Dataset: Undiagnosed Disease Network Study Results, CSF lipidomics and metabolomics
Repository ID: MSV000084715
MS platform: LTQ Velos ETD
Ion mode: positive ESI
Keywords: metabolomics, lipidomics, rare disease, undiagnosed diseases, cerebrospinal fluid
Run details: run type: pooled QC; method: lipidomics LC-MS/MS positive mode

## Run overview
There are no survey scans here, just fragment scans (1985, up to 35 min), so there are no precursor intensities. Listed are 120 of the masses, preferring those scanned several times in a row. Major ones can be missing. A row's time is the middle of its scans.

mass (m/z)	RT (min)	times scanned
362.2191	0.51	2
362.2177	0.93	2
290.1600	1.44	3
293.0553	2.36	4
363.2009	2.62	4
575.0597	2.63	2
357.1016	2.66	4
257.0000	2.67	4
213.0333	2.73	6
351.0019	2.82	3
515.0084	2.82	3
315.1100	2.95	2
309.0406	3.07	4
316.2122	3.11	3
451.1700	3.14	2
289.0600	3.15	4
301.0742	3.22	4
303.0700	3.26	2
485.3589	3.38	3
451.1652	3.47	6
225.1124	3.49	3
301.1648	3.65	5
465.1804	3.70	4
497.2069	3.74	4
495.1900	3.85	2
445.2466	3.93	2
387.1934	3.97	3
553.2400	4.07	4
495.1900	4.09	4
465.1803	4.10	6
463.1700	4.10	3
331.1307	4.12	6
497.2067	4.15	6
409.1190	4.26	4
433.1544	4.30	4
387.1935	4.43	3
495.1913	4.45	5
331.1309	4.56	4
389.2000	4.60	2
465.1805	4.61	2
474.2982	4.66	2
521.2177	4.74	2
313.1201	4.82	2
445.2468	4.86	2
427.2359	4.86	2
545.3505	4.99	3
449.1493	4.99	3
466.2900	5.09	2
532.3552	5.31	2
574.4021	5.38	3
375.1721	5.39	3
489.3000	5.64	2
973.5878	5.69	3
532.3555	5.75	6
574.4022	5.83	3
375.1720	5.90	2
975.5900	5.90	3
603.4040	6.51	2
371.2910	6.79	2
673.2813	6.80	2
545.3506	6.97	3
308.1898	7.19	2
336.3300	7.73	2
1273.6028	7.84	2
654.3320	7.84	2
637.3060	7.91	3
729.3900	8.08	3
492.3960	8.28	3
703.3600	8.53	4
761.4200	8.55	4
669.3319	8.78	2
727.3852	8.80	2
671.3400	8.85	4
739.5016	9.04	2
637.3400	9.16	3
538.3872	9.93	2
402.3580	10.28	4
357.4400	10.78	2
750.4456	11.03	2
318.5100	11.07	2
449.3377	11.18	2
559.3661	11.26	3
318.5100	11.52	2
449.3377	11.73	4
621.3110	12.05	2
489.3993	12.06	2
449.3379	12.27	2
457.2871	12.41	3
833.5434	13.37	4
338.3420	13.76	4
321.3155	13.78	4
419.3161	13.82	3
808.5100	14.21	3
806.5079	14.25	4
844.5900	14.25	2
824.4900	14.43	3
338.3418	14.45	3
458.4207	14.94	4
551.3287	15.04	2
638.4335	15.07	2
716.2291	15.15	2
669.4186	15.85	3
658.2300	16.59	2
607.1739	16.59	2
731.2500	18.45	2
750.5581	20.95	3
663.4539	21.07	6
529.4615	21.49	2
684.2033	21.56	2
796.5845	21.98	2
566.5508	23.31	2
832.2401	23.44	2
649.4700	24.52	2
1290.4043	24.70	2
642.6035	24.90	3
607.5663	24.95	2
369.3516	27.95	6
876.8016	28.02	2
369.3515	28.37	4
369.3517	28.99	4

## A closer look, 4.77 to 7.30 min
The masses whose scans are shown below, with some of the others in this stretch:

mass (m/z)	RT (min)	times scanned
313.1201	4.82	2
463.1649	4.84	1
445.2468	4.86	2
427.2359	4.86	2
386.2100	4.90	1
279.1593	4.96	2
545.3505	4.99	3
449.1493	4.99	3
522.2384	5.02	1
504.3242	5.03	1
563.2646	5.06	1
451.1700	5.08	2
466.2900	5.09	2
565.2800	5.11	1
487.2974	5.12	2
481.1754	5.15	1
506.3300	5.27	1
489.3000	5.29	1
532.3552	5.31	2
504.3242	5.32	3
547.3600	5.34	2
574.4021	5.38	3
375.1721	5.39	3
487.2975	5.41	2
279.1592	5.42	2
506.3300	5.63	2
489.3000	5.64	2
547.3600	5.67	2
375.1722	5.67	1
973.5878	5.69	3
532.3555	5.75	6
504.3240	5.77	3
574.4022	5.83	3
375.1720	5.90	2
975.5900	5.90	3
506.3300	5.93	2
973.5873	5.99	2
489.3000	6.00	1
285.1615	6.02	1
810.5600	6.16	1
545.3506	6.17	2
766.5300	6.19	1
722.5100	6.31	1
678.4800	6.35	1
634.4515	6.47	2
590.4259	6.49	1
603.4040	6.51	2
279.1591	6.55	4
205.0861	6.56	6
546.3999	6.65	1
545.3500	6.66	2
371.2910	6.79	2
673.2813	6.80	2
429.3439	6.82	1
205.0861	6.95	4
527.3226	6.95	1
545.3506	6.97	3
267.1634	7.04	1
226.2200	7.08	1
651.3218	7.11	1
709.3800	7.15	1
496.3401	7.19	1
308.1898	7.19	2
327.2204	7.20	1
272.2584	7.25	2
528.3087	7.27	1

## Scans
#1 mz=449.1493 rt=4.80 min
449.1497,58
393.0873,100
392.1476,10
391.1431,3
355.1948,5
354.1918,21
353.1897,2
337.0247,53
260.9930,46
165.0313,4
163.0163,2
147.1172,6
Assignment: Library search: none. No formula scored well. Losses from the precursor: C4H8 to 393.0873. By mass alone: 147.1172 C11H15+.

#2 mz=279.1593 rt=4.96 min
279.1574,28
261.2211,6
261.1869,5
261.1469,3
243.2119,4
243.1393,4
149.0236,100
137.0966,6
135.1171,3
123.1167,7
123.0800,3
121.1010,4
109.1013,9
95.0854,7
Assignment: C16H23O4+; most likely C16H22O4 as [M+H]+. No structure assigned. Likely class: Benzene and substituted derivatives.
Peak formulas, by exact mass: 279.1574 precursor; 243.1393 C16H19O2+ (loss of 2 H2O); 149.0236 C8H5O3+ (loss of C8H18O); 137.0966 C9H13O+ (loss of C7H10O3); 123.1167 C9H15+ (loss of C7H8O4); 121.1010 C9H13+ (loss of C7H10O4); 109.1013 C8H13+ (loss of C8H10O4); 95.0854 C7H11+ (loss of C9H12O4)
Chance of each structure for C16H22O4 [M+H]+: Dibutyl phthalate, CCCCOC(=O)c1ccccc1C(=O)OCCCC, p=20%; Diisobutyl phthalate, CC(C)COC(=O)c1ccccc1C(=O)OCC(C)C, p=11%; MEHP, CCCCC(CC)COC(=O)c1ccccc1C(=O)O, p=6%; Octyl hydrogen phthalate, CCCCCCCCOC(=O)c1ccccc1C(=O)O, p=4%; something else, p=59%

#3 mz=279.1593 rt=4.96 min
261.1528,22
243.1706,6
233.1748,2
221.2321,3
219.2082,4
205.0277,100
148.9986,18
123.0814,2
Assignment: Ion formula C16H23O4+; adduct and structure open. A better scan would help confirm this. Much of the strong signal is not assigned to this ion.

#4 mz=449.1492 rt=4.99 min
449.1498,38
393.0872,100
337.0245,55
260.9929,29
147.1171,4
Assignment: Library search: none. Formula candidates: C19H31O8P2+ 0.45; C24H27NaO5P+ 0.10. Losses from the precursor: C4H8 to 393.0872.

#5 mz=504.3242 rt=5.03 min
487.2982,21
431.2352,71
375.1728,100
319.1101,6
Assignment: Best ion formula, uncertain: C29H47NO4P+.
Peak formulas, by exact mass: 487.2982 C29H44O4P+ (loss of NH3); 431.2352 C25H36O4P+ (loss of C4H11N); 375.1728 C21H28O4P+ (loss of C8H19N); 319.1101 C17H20O4P+ (loss of C12H27N)
Chance of each structure for C29H43O4P [M+NH4]+: CC(C)(C)c1cc2c(c(C(C)(C)C)c1)OP(=O)(O)Oc1c(cc(C(C)(C)C)cc1C(C)(C)C)C2, p=47%; something else, p=53%

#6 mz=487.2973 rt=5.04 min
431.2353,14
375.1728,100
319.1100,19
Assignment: Tentatively CC(C)(C)c1cc2c(c(C(C)(C)C)c1)OP(=O)(O)Oc1c(cc(C(C)(C)C)cc1C(C)(C)C)C2 (C29H43O4P, [M+H]+). Likely class: Organic phosphoric acids and derivatives.
Peak formulas, by exact mass: 431.2353 C25H36O4P+ (loss of C4H8); 375.1728 C21H28O4P+ (loss of C8H16); 319.1100 C17H20O4P+ (loss of C12H24)
Chance of each structure for C29H43O4P [M+H]+: CC(C)(C)c1cc2c(c(C(C)(C)C)c1)OP(=O)(O)Oc1c(cc(C(C)(C)C)cc1C(C)(C)C)C2, p=54%; CC(C)(C)c1ccc2c(C(C)(C)C)c1Cc1c(C(C)(C)C)ccc(c1C(C)(C)C)OP(=O)(O)O2, p=4%; COP1(=O)Oc2c(cc(C(C)(C)C)cc2C(C)(C)C)-c2cc(C(C)(C)C)cc(C(C)(C)C)c2O1, p=4%; CC(C)(C)c1cc2c(c(C(C)(C)C)c1)Cc1c(cc(C(C)(C)C)cc1C(C)(C)C)OP(=O)(O)O2, p=4%; something else, p=34%

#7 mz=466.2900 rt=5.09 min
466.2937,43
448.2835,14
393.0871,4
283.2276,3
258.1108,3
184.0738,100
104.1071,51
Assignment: C22H45NO7P+; most likely C22H44NO7P as [M+H]+. No structure assigned. Likely class: Glycerophospholipids.
Peak formulas, by exact mass: 466.2937 precursor; 448.2835 C22H43NO6P+ (loss of H2O); 184.0738 C5H15NO4P+; 104.1071 C5H14NO+

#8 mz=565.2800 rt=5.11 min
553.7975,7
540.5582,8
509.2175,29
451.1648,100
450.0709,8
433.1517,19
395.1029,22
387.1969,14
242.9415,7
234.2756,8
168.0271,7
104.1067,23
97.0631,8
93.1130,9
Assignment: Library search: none. No formula scored well. Losses from the precursor: C4H8 to 509.2175. By mass alone: 104.1067 C5H14NO+. Commonly read as 104.1067 (choline), though other structures fit.

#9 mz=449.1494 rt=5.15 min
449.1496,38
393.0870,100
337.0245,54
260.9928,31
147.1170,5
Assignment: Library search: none. Formula candidates: C19H31O8P2+ 0.40; C24H27NaO5P+ 0.11. Losses from the precursor: C4H8 to 393.0870.

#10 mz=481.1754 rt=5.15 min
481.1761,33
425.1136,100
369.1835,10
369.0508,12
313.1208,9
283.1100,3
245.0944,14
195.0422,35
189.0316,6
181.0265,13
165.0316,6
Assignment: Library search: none. Formula candidates: C20H35O9P2+ 0.44; C25H31NaO6P+ 0.21. Losses from the precursor: C4H8 to 425.1136.

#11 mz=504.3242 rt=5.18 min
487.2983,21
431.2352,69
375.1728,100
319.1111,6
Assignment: Best ion formula, uncertain: C29H47NO4P+.
Peak formulas, by exact mass: 487.2983 C29H44O4P+ (loss of NH3); 431.2352 C25H36O4P+ (loss of C4H11N); 375.1728 C21H28O4P+ (loss of C8H19N); 319.1111 C17H20O4P+ (loss of C12H27N)
Chance of each structure for C29H43O4P [M+NH4]+: CC(C)(C)c1cc2c(c(C(C)(C)C)c1)OP(=O)(O)Oc1c(cc(C(C)(C)C)cc1C(C)(C)C)C2, p=47%; something else, p=53%

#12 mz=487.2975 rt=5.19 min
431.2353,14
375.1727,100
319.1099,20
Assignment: Tentatively CC(C)(C)c1cc2c(c(C(C)(C)C)c1)OP(=O)(O)Oc1c(cc(C(C)(C)C)cc1C(C)(C)C)C2 (C29H43O4P, [M+H]+). Likely class: Organic phosphoric acids and derivatives.
Peak formulas, by exact mass: 431.2353 C25H36O4P+ (loss of C4H8); 375.1727 C21H28O4P+ (loss of C8H16); 319.1099 C17H20O4P+ (loss of C12H24)
Chance of each structure for C29H43O4P [M+H]+: CC(C)(C)c1cc2c(c(C(C)(C)C)c1)OP(=O)(O)Oc1c(cc(C(C)(C)C)cc1C(C)(C)C)C2, p=54%; CC(C)(C)c1ccc2c(C(C)(C)C)c1Cc1c(C(C)(C)C)ccc(c1C(C)(C)C)OP(=O)(O)O2, p=4%; COP1(=O)Oc2c(cc(C(C)(C)C)cc2C(C)(C)C)-c2cc(C(C)(C)C)cc(C(C)(C)C)c2O1, p=4%; CC(C)(C)c1cc2c(c(C(C)(C)C)c1)Cc1c(cc(C(C)(C)C)cc1C(C)(C)C)OP(=O)(O)O2, p=4%; something else, p=34%

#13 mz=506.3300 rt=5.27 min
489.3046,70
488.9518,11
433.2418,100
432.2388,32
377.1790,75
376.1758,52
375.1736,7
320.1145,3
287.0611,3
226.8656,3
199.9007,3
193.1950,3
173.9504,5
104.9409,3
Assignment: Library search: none. Formula candidates: C29H48NO4S+ 0.60. Under C29H48NO4S+: fragments: 489.3046 C29H45O4S+, 433.2418 C25H37O4S+, 377.1790 C21H29O4S+. Losses from the precursor: NH3 to 489.3046.

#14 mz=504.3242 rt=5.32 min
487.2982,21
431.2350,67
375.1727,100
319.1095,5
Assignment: Best ion formula, uncertain: C29H47NO4P+.
Peak formulas, by exact mass: 487.2982 C29H44O4P+ (loss of NH3); 431.2350 C25H36O4P+ (loss of C4H11N); 375.1727 C21H28O4P+ (loss of C8H19N); 319.1095 C17H20O4P+ (loss of C12H27N)
Chance of each structure for C29H43O4P [M+NH4]+: CC(C)(C)c1cc2c(c(C(C)(C)C)c1)OP(=O)(O)Oc1c(cc(C(C)(C)C)cc1C(C)(C)C)C2, p=47%; something else, p=53%

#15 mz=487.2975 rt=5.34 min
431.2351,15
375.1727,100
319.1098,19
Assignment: Tentatively CC(C)(C)c1cc2c(c(C(C)(C)C)c1)OP(=O)(O)Oc1c(cc(C(C)(C)C)cc1C(C)(C)C)C2 (C29H43O4P, [M+H]+). Likely class: Organic phosphoric acids and derivatives.
Peak formulas, by exact mass: 431.2351 C25H36O4P+ (loss of C4H8); 375.1727 C21H28O4P+ (loss of C8H16); 319.1098 C17H20O4P+ (loss of C12H24)
Chance of each structure for C29H43O4P [M+H]+: CC(C)(C)c1cc2c(c(C(C)(C)C)c1)OP(=O)(O)Oc1c(cc(C(C)(C)C)cc1C(C)(C)C)C2, p=54%; CC(C)(C)c1ccc2c(C(C)(C)C)c1Cc1c(C(C)(C)C)ccc(c1C(C)(C)C)OP(=O)(O)O2, p=4%; COP1(=O)Oc2c(cc(C(C)(C)C)cc2C(C)(C)C)-c2cc(C(C)(C)C)cc(C(C)(C)C)c2O1, p=4%; CC(C)(C)c1cc2c(c(C(C)(C)C)c1)Cc1c(cc(C(C)(C)C)cc1C(C)(C)C)OP(=O)(O)O2, p=4%; something else, p=34%

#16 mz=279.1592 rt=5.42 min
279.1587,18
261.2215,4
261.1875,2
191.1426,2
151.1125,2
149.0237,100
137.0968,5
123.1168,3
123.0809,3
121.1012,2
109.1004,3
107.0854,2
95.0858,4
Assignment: [M+H]+ of C16H22O4; a weak lead is Dibutyl phthalate, CCCCOC(=O)c1ccccc1C(=O)OCCCC or something close to it. Likely class: Benzene and substituted derivatives.
Peak formulas, by exact mass: 279.1587 precursor; 149.0237 C8H5O3+ (loss of C8H18O); 137.0968 C9H13O+ (loss of C7H10O3); 95.0858 C7H11+ (loss of C9H12O4)

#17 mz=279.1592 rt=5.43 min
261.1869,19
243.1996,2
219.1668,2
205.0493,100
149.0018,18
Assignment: Ion formula C16H23O4+; adduct and structure open. A better scan would help confirm this. Much of the strong signal is not assigned to this ion.

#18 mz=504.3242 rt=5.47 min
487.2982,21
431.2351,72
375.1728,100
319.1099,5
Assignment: Best ion formula, uncertain: C29H47NO4P+.
Peak formulas, by exact mass: 487.2982 C29H44O4P+ (loss of NH3); 431.2351 C25H36O4P+ (loss of C4H11N); 375.1728 C21H28O4P+ (loss of C8H19N); 319.1099 C17H20O4P+ (loss of C12H27N)
Chance of each structure for C29H43O4P [M+NH4]+: CC(C)(C)c1cc2c(c(C(C)(C)C)c1)OP(=O)(O)Oc1c(cc(C(C)(C)C)cc1C(C)(C)C)C2, p=47%; something else, p=53%

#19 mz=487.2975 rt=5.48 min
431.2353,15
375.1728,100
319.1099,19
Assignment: Tentatively CC(C)(C)c1cc2c(c(C(C)(C)C)c1)OP(=O)(O)Oc1c(cc(C(C)(C)C)cc1C(C)(C)C)C2 (C29H43O4P, [M+H]+). Likely class: Organic phosphoric acids and derivatives.
Peak formulas, by exact mass: 431.2353 C25H36O4P+ (loss of C4H8); 375.1728 C21H28O4P+ (loss of C8H16); 319.1099 C17H20O4P+ (loss of C12H24)
Chance of each structure for C29H43O4P [M+H]+: CC(C)(C)c1cc2c(c(C(C)(C)C)c1)OP(=O)(O)Oc1c(cc(C(C)(C)C)cc1C(C)(C)C)C2, p=54%; CC(C)(C)c1ccc2c(C(C)(C)C)c1Cc1c(C(C)(C)C)ccc(c1C(C)(C)C)OP(=O)(O)O2, p=4%; COP1(=O)Oc2c(cc(C(C)(C)C)cc2C(C)(C)C)-c2cc(C(C)(C)C)cc(C(C)(C)C)c2O1, p=4%; CC(C)(C)c1cc2c(c(C(C)(C)C)c1)Cc1c(cc(C(C)(C)C)cc1C(C)(C)C)OP(=O)(O)O2, p=4%; something else, p=34%

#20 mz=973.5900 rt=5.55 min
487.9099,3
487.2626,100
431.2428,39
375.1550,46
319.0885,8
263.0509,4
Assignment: Best ion formula, uncertain: C58H87O8P2+. A better scan would help confirm this.

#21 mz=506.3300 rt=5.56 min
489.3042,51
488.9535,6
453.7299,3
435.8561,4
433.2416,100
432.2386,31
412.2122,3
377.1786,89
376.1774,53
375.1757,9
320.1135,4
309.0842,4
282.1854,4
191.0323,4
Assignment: Best ion formula, uncertain: C29H47NO4P+. What was isolated is the M+2 isotope of that ion.

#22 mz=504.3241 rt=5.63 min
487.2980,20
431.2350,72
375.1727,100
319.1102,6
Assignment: Best ion formula, uncertain: C29H47NO4P+.
Peak formulas, by exact mass: 487.2980 C29H44O4P+ (loss of NH3); 431.2350 C25H36O4P+ (loss of C4H11N); 375.1727 C21H28O4P+ (loss of C8H19N); 319.1102 C17H20O4P+ (loss of C12H27N)
Chance of each structure for C29H43O4P [M+NH4]+: CC(C)(C)c1cc2c(c(C(C)(C)C)c1)OP(=O)(O)Oc1c(cc(C(C)(C)C)cc1C(C)(C)C)C2, p=47%; something else, p=53%

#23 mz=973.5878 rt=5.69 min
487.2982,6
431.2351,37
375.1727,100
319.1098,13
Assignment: Best ion formula, uncertain: C58H87O8P2+.
Peak formulas, by exact mass: 431.2351 C25H36O4P+; 375.1727 C21H28O4P+; 319.1098 C17H20O4P+

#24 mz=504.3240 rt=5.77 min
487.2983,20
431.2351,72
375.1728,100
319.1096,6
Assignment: Best ion formula, uncertain: C29H47NO4P+.
Peak formulas, by exact mass: 487.2983 C29H44O4P+ (loss of NH3); 431.2351 C25H36O4P+ (loss of C4H11N); 375.1728 C21H28O4P+ (loss of C8H19N); 319.1096 C17H20O4P+ (loss of C12H27N)
Chance of each structure for C29H43O4P [M+NH4]+: CC(C)(C)c1cc2c(c(C(C)(C)C)c1)OP(=O)(O)Oc1c(cc(C(C)(C)C)cc1C(C)(C)C)C2, p=47%; something else, p=53%

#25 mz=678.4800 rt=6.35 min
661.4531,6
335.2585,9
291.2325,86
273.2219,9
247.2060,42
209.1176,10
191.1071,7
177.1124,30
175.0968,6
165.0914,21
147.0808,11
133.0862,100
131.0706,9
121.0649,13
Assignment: [M+NH4]+ of C35H64O11; a weak lead is CCCCCCCCCc1ccc(OCCOCCOCCOCCOCCOCCOCCOCCOCCOCCO)cc1 or something close to it. Likely class: Phenol ethers.
Peak formulas, by exact mass: 661.4531 C35H65O11+ (loss of NH3); 335.2585 C21H35O3+; 291.2325 C19H31O2+; 273.2219 C19H29O+; 247.2060 C17H27O+; 209.1176 C12H17O3+; 191.1071 C12H15O2+; 177.1124 C8H17O4+; 175.0968 C8H15O4+; 165.0914 C10H13O2+; 147.0808 C10H11O+; 133.0862 C6H13O3+; 131.0706 C6H11O3+; 121.0649 C8H9O+
Chance of each structure for C35H64O11 [M+NH4]+: CCCCCCCCCc1ccc(OCCOCCOCCOCCOCCOCCOCCOCCOCCOCCO)cc1, p=34%; CC(C)CC(C)CC(C)c1ccc(OCCOCCOCCOCCOCCOCCOCCOCCOCCOCCO)cc1, p=6%; CCC(C)CCC(CC)c1ccc(OCCOCCOCCOCCOCCOCCOCCOCCOCCOCCO)cc1, p=6%; CCCCCCC(C)(C)c1ccc(OCCOCCOCCOCCOCCOCCOCCOCCOCCOCCO)cc1, p=4%; CC(C)CCCCCCc1ccc(OCCOCCOCCOCCOCCOCCOCCOCCOCCOCCO)cc1, p=3%; something else, p=47%

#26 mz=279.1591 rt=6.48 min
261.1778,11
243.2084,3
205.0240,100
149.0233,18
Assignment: C16H23O4+; most likely C16H22O4 as [M+H]+. No structure assigned. Much of the strong signal is not assigned to this ion.

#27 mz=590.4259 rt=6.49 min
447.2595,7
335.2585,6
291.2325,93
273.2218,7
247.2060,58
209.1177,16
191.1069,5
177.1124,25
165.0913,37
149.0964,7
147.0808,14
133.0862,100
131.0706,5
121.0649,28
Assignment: [M+NH4]+ of C31H56O9; a weak lead is CCCCCCCCCc1ccc(OCCOCCOCCOCCOCCOCCOCCOCCO)cc1 or something close to it.
Peak formulas, by exact mass: 447.2595 C22H39O9+ (loss of C9H21N); 291.2325 C19H31O2+; 273.2218 C19H29O+; 247.2060 C17H27O+; 209.1177 C12H17O3+; 191.1069 C12H15O2+; 165.0913 C10H13O2+; 149.0964 C10H13O+; 147.0808 C10H11O+; 131.0706 C6H11O3+; 121.0649 C8H9O+
Chance of each structure for C31H56O9 [M+NH4]+: CCCCCCCCCc1ccc(OCCOCCOCCOCCOCCOCCOCCOCCO)cc1, p=32%; CCCCCCC(C)(C)c1ccc(OCCOCCOCCOCCOCCOCCOCCOCCO)cc1, p=6%; CCC(C)CCC(CC)c1ccc(OCCOCCOCCOCCOCCOCCOCCOCCO)cc1, p=4%; CCCCC(CCCC)c1ccc(OCCOCCOCCOCCOCCOCCOCCOCCO)cc1, p=4%; CCCCCC(C)(CC)c1ccc(OCCOCCOCCOCCOCCOCCOCCOCCO)cc1, p=3%; something else, p=51%

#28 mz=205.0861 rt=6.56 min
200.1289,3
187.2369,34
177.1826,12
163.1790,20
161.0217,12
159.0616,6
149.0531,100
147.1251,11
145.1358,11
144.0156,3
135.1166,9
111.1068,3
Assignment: Ion formula C12H13O3+; adduct and structure open. Possibly formed in the source. Much of the strong signal is not assigned to this ion.

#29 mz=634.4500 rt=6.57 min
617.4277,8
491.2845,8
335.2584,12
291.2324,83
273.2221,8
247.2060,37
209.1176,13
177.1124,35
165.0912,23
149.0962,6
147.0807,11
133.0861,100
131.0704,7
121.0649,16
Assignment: Tentatively Nonoxynol-9, CCCCCCCCCc1ccc(OCCOCCOCCOCCOCCOCCOCCOCCOCCO)cc1 (C33H60O10, [M+NH4]+). Likely class: Phenol ethers.
Peak formulas, by exact mass: 617.4277 C33H61O10+ (loss of NH3); 491.2845 C24H43O10+ (loss of C9H21N); 335.2584 C21H35O3+; 291.2324 C19H31O2+; 273.2221 C19H29O+; 247.2060 C17H27O+; 209.1176 C12H17O3+; 177.1124 C8H17O4+; 165.0912 C10H13O2+; 149.0962 C10H13O+; 147.0807 C10H11O+; 133.0861 C6H13O3+; 131.0704 C6H11O3+; 121.0649 C8H9O+
Chance of each structure for C33H60O10 [M+NH4]+: Nonoxynol-9, CCCCCCCCCc1ccc(OCCOCCOCCOCCOCCOCCOCCOCCOCCO)cc1, p=52%; CCC(C)CCC(CC)c1ccc(OCCOCCOCCOCCOCCOCCOCCOCCOCCO)cc1, p=7%; CCC(C)CC(C)(CC)c1ccc(OCCOCCOCCOCCOCCOCCOCCOCCOCCO)cc1, p=6%; CCCCCCC(C)(C)c1ccc(OCCOCCOCCOCCOCCOCCOCCOCCOCCO)cc1, p=5%; something else, p=30%

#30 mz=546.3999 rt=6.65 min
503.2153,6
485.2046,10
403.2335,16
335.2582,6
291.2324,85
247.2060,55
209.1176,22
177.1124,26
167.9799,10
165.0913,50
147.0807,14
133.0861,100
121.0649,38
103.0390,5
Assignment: [M+NH4]+ of C29H52O8; a weak lead is CCCCCCCCCc1ccc(OCCOCCOCCOCCOCCOCCOCCO)cc1 or something close to it.
Peak formulas, by exact mass: 403.2335 C20H35O8+ (loss of C9H21N); 291.2324 C19H31O2+; 247.2060 C17H27O+; 209.1176 C12H17O3+; 165.0913 C10H13O2+; 147.0807 C10H11O+; 121.0649 C8H9O+; 103.0390 C4H7O3+
Chance of each structure for C29H52O8 [M+NH4]+: CCCCCCCCCc1ccc(OCCOCCOCCOCCOCCOCCOCCO)cc1, p=21%; CCCCCCC(C)(C)c1ccc(OCCOCCOCCOCCOCCOCCOCCO)cc1, p=17%; something else, p=62%

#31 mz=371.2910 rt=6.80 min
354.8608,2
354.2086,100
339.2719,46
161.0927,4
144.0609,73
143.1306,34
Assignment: Ion formula C20H39N2O4+; adduct and structure open. A better scan would help confirm this. Much of the strong signal is not assigned to this ion.

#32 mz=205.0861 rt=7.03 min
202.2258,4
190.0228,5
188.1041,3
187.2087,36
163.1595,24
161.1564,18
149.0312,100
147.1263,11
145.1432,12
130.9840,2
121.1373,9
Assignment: Best ion formula, uncertain: C12H13O3+. A better scan would help confirm this. Much of the strong signal is not assigned to this ion.

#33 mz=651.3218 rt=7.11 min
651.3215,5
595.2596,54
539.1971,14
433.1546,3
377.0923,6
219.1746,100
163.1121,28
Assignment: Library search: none. Formula candidates: C30H51O15+ 0.88. Under C30H51O15+: peaks explained: 595.2596 C26H43O15+, 539.1971 C22H35O15+, 377.0923 C11H21O14+, 219.1746 C15H23O+, 163.1121 C11H15O+. Losses from the precursor: C4H8 to 595.2596.

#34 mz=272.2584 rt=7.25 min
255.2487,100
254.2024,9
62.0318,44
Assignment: Ion formula C16H34NO2+; adduct and structure open. Much of the strong signal is not assigned to this ion.

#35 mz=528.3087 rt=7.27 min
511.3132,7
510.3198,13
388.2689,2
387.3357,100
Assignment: Ion formula C27H47NO7P+; adduct and structure open. A better scan would help confirm this.

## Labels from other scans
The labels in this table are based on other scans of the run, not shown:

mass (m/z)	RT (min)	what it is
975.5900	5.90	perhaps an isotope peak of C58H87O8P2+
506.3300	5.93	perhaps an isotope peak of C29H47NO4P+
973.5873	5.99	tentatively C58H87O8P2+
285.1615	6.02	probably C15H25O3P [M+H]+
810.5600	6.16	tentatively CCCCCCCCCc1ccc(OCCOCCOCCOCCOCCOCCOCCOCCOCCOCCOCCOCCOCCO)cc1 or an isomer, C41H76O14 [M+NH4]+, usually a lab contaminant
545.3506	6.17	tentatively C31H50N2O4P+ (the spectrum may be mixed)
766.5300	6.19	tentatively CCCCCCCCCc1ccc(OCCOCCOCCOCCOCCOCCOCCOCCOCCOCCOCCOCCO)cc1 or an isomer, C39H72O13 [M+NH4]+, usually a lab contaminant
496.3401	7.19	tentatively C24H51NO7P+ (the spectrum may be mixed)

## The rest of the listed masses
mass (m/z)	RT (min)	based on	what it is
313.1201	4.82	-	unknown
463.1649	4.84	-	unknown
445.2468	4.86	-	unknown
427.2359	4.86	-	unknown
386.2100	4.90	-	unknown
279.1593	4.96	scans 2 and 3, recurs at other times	probably C16H22O4 [M+H]+ (perhaps background, or a peak's tail)
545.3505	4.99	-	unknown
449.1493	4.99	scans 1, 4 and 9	unknown
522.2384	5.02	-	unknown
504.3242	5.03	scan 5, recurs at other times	tentatively C29H47NO4P+ (perhaps background, or a peak's tail)
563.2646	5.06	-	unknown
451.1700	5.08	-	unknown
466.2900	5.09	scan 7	probably C22H44NO7P [M+H]+
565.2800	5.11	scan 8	unknown
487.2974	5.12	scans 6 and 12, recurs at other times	tentatively CC(C)(C)c1cc2c(c(C(C)(C)C)c1)OP(=O)(O)Oc1c(cc(C(C)(C)C)cc1C(C)(C)C)C2, C29H43O4P [M+H]+, usually a lab contaminant (perhaps background, or a peak's tail)
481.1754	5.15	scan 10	unknown
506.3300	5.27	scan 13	unknown
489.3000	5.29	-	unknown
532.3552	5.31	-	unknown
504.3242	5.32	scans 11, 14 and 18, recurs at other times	tentatively C29H47NO4P+ (perhaps background, or a peak's tail)
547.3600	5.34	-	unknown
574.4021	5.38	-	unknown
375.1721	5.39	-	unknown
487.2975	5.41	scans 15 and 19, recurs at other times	tentatively CC(C)(C)c1cc2c(c(C(C)(C)C)c1)OP(=O)(O)Oc1c(cc(C(C)(C)C)cc1C(C)(C)C)C2, C29H43O4P [M+H]+, usually a lab contaminant (perhaps background, or a peak's tail)
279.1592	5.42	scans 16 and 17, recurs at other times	tentatively Dibutyl phthalate or an isomer, C16H22O4 [M+H]+, usually a lab contaminant (perhaps background, or a peak's tail)
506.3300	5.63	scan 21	perhaps an isotope peak of C29H47NO4P+
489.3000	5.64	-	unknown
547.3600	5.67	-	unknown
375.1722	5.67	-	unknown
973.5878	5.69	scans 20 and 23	tentatively C58H87O8P2+
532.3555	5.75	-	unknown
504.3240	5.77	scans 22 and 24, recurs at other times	tentatively C29H47NO4P+ (perhaps background, or a peak's tail)
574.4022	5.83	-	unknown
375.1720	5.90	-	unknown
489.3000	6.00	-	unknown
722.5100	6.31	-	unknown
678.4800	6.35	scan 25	tentatively CCCCCCCCCc1ccc(OCCOCCOCCOCCOCCOCCOCCOCCOCCOCCO)cc1 or an isomer, C35H64O11 [M+NH4]+, usually a lab contaminant
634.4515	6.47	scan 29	tentatively Nonoxynol-9, C33H60O10 [M+NH4]+, usually a lab contaminant
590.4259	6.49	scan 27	tentatively CCCCCCCCCc1ccc(OCCOCCOCCOCCOCCOCCOCCOCCO)cc1 or an isomer, C31H56O9 [M+NH4]+, usually a lab contaminant
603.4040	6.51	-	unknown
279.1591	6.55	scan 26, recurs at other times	probably C16H22O4 [M+H]+ (the spectrum may be mixed) (perhaps background, or a peak's tail)
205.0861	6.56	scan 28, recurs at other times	probably C12H13O3+ (the spectrum may be mixed) (perhaps background, or a peak's tail)
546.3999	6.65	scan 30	tentatively CCCCCCCCCc1ccc(OCCOCCOCCOCCOCCOCCOCCO)cc1 or an isomer, C29H52O8 [M+NH4]+, usually a lab contaminant
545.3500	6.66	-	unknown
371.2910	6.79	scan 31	probably C20H39N2O4+ (the spectrum may be mixed)
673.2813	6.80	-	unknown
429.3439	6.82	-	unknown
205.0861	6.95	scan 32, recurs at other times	tentatively C12H13O3+ (the spectrum may be mixed) (perhaps background, or a peak's tail)
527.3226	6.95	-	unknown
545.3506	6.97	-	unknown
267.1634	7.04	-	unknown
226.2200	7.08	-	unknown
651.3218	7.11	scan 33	unknown
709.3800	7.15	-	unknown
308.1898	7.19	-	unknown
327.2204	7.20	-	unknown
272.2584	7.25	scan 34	probably C16H34NO2+ (the spectrum may be mixed)
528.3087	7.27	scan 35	probably C27H47NO7P+